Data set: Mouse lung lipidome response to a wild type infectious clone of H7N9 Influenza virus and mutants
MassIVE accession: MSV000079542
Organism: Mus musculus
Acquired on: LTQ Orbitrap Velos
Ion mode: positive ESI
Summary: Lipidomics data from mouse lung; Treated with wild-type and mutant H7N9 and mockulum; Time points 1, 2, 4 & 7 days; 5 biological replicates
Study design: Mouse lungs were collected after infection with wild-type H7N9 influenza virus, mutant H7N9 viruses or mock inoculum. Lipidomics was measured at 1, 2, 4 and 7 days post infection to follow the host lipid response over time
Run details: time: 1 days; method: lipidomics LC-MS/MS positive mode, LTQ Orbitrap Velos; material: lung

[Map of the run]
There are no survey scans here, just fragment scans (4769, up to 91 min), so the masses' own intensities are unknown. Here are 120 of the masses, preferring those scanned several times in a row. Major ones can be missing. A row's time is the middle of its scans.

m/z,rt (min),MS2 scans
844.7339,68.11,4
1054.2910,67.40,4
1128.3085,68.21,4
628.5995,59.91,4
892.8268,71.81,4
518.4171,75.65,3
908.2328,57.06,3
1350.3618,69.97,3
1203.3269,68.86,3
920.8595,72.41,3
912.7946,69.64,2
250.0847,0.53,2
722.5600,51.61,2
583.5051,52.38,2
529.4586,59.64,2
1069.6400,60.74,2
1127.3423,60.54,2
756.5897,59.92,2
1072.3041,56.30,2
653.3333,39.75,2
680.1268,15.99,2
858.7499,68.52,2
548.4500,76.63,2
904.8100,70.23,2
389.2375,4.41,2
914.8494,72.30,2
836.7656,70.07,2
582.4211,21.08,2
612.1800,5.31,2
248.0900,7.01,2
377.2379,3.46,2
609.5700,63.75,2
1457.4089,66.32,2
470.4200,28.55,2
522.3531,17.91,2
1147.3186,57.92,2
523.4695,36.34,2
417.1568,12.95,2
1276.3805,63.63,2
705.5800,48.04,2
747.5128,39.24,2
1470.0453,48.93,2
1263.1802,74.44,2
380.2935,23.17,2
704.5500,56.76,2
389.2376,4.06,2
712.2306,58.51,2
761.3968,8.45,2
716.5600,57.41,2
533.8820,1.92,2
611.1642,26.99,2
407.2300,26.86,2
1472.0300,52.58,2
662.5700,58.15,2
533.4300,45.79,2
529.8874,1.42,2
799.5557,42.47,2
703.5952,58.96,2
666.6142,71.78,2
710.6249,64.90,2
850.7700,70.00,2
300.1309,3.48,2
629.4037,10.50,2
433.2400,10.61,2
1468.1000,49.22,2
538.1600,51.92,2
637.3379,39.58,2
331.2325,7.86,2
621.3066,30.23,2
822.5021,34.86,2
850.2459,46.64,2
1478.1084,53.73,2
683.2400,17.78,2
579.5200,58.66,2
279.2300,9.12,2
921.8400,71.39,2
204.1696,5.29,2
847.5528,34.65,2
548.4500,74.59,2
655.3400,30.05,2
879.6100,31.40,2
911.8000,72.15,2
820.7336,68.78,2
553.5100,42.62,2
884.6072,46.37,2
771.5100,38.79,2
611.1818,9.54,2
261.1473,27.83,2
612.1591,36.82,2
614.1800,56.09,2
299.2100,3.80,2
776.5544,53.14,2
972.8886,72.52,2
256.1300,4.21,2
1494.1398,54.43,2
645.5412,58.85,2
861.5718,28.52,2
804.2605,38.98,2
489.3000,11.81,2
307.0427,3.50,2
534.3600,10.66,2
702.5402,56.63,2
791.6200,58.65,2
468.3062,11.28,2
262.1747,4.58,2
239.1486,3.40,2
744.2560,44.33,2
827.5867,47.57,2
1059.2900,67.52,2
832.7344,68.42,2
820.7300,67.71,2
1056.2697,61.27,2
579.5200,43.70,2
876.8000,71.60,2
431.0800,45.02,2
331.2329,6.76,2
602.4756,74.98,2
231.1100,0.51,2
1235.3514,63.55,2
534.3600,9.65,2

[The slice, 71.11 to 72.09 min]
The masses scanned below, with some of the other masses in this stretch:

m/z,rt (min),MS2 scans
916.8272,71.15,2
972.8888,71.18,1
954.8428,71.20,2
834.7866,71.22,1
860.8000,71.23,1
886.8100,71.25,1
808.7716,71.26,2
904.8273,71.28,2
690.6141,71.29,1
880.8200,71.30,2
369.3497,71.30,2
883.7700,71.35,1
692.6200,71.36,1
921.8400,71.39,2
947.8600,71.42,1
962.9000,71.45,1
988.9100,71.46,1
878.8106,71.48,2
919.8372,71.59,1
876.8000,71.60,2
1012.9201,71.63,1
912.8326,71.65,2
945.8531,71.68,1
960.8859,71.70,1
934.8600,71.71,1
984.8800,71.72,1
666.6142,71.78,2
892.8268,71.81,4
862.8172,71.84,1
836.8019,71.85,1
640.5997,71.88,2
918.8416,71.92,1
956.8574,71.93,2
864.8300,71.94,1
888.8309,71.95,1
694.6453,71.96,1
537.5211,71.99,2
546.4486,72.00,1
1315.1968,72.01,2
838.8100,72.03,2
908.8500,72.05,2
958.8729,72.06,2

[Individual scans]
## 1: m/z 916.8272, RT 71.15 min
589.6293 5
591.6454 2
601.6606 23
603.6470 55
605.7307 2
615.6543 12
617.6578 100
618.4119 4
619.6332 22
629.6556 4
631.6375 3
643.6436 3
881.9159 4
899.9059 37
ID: Ion formula C58H110NO6+; adduct and structure open. This scan alone may not settle the call.

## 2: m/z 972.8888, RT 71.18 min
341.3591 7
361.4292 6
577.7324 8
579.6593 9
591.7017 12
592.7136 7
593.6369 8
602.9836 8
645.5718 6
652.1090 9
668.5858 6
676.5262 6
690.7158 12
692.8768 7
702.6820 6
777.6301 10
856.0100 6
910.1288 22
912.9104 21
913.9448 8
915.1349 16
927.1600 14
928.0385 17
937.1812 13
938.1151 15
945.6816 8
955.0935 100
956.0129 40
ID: Ion formula probably C62H118NO6+.

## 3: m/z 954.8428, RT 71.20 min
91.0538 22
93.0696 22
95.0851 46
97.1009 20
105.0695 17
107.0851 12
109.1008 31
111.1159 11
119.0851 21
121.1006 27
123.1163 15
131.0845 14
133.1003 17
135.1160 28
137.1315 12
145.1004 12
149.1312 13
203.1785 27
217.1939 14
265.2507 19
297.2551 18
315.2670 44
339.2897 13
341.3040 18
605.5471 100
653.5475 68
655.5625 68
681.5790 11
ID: triacylglycerol; TG 58:5; C61H108O6; [M+NH4]+.
Fragment ions:
- 91.0538: C7H7+
- 93.0696: C7H9+
- 95.0851: C7H11+
- 97.1009: C7H13+
- 105.0695: C8H9+
- 107.0851: C8H11+
- 109.1008: C8H13+
- 111.1159: C8H15+
- 119.0851: C9H11+
- 121.1006: C9H13+
- 123.1163: C9H15+
- 131.0845: C10H11+
- 133.1003: C10H13+
- 135.1160: C10H15+
- 137.1315: C10H17+
- 145.1004: C11H13+
- 149.1312: C11H17+
- 203.1785: C15H23+
- 217.1939: C16H25+
- 265.2507: C18H33O+
- 297.2551: C22H33+
- 315.2670: C22H35O+
- 339.2897: C21H39O3+
- 341.3040: C21H41O3+
- 605.5471: C39H73O4+
- 653.5475: C43H73O4+
- 655.5625: C43H75O4+
- 681.5790: C45H77O4+

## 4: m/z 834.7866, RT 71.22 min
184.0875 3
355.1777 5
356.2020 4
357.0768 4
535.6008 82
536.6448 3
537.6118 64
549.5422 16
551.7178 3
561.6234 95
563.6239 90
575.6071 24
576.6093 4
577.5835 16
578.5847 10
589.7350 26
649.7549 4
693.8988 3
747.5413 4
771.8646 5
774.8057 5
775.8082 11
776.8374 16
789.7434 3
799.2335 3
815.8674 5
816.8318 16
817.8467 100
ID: Ion formula probably C53H104NO5+.

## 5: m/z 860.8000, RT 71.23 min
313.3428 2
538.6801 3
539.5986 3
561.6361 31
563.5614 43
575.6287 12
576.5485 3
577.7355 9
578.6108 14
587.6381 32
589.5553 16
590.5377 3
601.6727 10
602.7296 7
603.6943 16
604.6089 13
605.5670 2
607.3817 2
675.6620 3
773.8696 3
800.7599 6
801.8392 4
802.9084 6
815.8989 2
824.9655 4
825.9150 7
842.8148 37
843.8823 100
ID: Ion formula probably C55H106NO5+. This scan alone may not settle the call.

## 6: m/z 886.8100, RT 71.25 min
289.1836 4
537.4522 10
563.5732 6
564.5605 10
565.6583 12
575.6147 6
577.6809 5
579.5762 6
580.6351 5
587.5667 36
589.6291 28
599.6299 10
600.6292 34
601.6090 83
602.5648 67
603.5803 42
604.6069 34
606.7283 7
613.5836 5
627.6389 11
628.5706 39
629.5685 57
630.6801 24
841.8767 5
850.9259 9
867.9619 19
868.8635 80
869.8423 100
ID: Ion formula probably C57H106NO5+. What was isolated is the M+2 isotope of that ion.

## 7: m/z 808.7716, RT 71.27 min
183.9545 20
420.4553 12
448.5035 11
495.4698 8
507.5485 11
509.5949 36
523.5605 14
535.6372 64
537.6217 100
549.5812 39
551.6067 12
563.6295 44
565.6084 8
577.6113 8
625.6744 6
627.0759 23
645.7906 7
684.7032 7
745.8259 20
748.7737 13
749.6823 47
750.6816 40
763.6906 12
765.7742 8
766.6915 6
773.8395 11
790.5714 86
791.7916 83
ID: Ion formula probably C51H102NO5+.

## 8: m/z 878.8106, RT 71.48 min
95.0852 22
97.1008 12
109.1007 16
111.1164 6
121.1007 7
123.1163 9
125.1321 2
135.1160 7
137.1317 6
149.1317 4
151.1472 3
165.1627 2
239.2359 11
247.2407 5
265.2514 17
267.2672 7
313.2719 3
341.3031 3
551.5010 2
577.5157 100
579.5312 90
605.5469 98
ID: triacylglycerol; TG 52:1; C55H104O6; [M+NH4]+.
Fragment ions:
- 95.0852: C7H11+
- 97.1008: C7H13+
- 109.1007: C8H13+
- 111.1164: C8H15+
- 121.1007: C9H13+
- 123.1163: C9H15+
- 135.1160: C10H15+
- 137.1317: C10H17+
- 149.1317: C11H17+
- 239.2359: C16H31O+
- 247.2407: C18H31+
- 265.2514: C18H33O+
- 267.2672: C18H35O+
- 577.5157: C37H69O4+
- 579.5312: C37H71O4+
- 605.5469: C39H73O4+

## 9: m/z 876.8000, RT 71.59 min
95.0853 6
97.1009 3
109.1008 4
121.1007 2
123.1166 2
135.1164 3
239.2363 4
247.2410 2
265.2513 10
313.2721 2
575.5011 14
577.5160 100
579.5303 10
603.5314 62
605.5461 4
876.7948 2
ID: Level 3: TG 52:2 | C55H102O6 | [M+NH4]+.
Fragment ions:
- 95.0853: C7H11+
- 109.1008: C8H13+
- 265.2513: C18H33O+
- 575.5011: C37H67O4+
- 577.5160: C37H69O4+
- 579.5303: C37H71O4+
- 603.5314: C39H71O4+
- 876.7948: C55H106NO6+ precursor

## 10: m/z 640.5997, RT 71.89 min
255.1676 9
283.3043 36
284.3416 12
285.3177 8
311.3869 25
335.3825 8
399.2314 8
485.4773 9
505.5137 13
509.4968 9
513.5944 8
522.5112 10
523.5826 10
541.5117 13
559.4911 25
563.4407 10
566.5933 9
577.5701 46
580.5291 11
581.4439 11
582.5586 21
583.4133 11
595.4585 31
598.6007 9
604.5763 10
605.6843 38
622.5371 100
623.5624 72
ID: Ion formula probably C43H78NO2+. This scan alone may not settle the call.

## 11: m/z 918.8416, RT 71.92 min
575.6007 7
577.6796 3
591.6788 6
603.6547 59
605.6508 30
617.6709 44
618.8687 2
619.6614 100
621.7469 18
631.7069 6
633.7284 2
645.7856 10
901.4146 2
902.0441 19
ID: Ion formula probably C58H112NO6+.

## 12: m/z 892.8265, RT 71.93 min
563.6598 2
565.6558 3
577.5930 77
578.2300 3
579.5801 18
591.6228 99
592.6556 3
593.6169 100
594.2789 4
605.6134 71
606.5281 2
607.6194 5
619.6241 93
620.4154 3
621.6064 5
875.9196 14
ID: Ion formula probably C56H110NO6+. This scan alone may not settle the call.

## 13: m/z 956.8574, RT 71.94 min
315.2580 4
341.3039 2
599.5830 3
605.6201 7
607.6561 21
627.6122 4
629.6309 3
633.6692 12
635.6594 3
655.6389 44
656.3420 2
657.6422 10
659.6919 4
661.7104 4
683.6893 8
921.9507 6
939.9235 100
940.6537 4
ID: Ion formula probably C61H114NO6+. Much of the strong signal is not assigned to this ion.

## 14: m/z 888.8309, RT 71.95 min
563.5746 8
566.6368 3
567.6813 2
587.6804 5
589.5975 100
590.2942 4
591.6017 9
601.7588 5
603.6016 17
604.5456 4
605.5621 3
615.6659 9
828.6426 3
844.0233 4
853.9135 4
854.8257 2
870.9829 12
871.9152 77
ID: Ion formula probably C57H110NO5+. This scan alone may not settle the call.

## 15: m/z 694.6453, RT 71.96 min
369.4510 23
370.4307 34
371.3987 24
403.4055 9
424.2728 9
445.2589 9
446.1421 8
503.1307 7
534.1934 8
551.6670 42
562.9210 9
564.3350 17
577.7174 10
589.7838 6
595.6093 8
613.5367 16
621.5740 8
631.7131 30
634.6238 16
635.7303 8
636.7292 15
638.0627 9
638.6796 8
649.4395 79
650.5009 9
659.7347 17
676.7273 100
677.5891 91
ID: Ion formula probably C47H84NO2+. This scan alone may not settle the call. Much of the strong signal is not assigned to this ion.

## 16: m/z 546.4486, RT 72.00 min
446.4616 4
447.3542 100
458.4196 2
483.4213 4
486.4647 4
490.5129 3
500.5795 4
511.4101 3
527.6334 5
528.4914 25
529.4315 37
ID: Ion formula probably C34H60NO4+. Much of the strong signal is not assigned to this ion.

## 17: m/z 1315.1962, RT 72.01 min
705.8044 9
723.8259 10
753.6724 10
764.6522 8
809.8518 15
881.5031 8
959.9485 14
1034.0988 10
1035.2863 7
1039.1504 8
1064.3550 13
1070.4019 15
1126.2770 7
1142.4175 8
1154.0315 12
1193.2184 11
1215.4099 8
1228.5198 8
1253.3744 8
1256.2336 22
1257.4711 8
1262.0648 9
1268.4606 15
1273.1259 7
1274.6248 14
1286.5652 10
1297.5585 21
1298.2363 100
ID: Ion formula probably C90H156NO4+. This ion alone may not settle the call.

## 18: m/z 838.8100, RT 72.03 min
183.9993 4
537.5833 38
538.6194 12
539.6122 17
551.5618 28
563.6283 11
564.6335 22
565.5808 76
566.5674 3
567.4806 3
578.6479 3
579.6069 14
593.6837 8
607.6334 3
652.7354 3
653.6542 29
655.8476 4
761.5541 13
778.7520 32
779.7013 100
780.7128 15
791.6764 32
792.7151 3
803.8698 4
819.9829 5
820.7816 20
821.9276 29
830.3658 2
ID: Ion formula probably C53H106NO5+. What was isolated is the M+2 isotope of that ion.

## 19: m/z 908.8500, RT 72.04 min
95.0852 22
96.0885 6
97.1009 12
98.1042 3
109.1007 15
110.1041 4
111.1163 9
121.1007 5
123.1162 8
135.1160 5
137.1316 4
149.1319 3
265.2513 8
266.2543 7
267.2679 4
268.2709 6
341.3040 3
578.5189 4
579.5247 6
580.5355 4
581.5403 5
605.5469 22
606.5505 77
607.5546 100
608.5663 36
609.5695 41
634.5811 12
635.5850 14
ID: Ion formula C57H112NO6+; adduct and structure open. What was isolated is the M+2 isotope of that ion.

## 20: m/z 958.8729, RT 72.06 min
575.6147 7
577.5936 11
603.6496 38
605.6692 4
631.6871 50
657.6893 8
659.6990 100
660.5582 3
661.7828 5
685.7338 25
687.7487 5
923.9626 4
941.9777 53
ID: Ion formula probably C61H116NO6+.

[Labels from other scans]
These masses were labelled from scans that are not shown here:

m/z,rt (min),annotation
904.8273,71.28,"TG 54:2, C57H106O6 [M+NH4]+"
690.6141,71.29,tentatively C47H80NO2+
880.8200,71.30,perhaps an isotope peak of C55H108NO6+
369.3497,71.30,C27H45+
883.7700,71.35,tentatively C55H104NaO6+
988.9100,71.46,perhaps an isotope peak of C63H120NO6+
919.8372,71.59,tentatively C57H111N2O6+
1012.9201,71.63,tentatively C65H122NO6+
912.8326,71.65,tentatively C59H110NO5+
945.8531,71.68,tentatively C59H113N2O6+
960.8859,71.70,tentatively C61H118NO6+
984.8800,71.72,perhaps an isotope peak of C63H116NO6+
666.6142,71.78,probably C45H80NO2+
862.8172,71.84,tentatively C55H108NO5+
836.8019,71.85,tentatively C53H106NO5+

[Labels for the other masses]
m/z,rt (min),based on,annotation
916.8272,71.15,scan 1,probably C58H110NO6+
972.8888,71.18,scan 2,tentatively C62H118NO6+
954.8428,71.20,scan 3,"TG 58:5, C61H108O6 [M+NH4]+"
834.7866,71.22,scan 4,tentatively C53H104NO5+
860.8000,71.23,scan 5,tentatively C55H106NO5+
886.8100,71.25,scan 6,perhaps an isotope peak of C57H106NO5+
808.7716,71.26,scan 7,tentatively C51H102NO5+
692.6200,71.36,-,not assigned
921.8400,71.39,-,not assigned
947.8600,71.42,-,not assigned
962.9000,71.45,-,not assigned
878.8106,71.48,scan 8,"TG 52:1, C55H104O6 [M+NH4]+"
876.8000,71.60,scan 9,"TG 52:2, C55H102O6 [M+NH4]+"
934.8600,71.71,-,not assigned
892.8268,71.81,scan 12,tentatively C56H110NO6+
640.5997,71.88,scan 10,tentatively C43H78NO2+
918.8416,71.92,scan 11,tentatively C58H112NO6+
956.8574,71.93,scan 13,tentatively C61H114NO6+ (the spectrum may be mixed)
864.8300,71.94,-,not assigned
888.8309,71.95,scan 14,tentatively C57H110NO5+
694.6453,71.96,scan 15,tentatively C47H84NO2+ (the spectrum may be mixed)
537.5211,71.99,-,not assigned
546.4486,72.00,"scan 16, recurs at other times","tentatively C34H60NO4+ (the spectrum may be mixed) (perhaps background, or a peak's tail)"
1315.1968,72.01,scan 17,tentatively C90H156NO4+
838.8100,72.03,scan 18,perhaps an isotope peak of C53H106NO5+
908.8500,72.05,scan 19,perhaps an isotope peak of C57H112NO6+
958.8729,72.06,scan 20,tentatively C61H116NO6+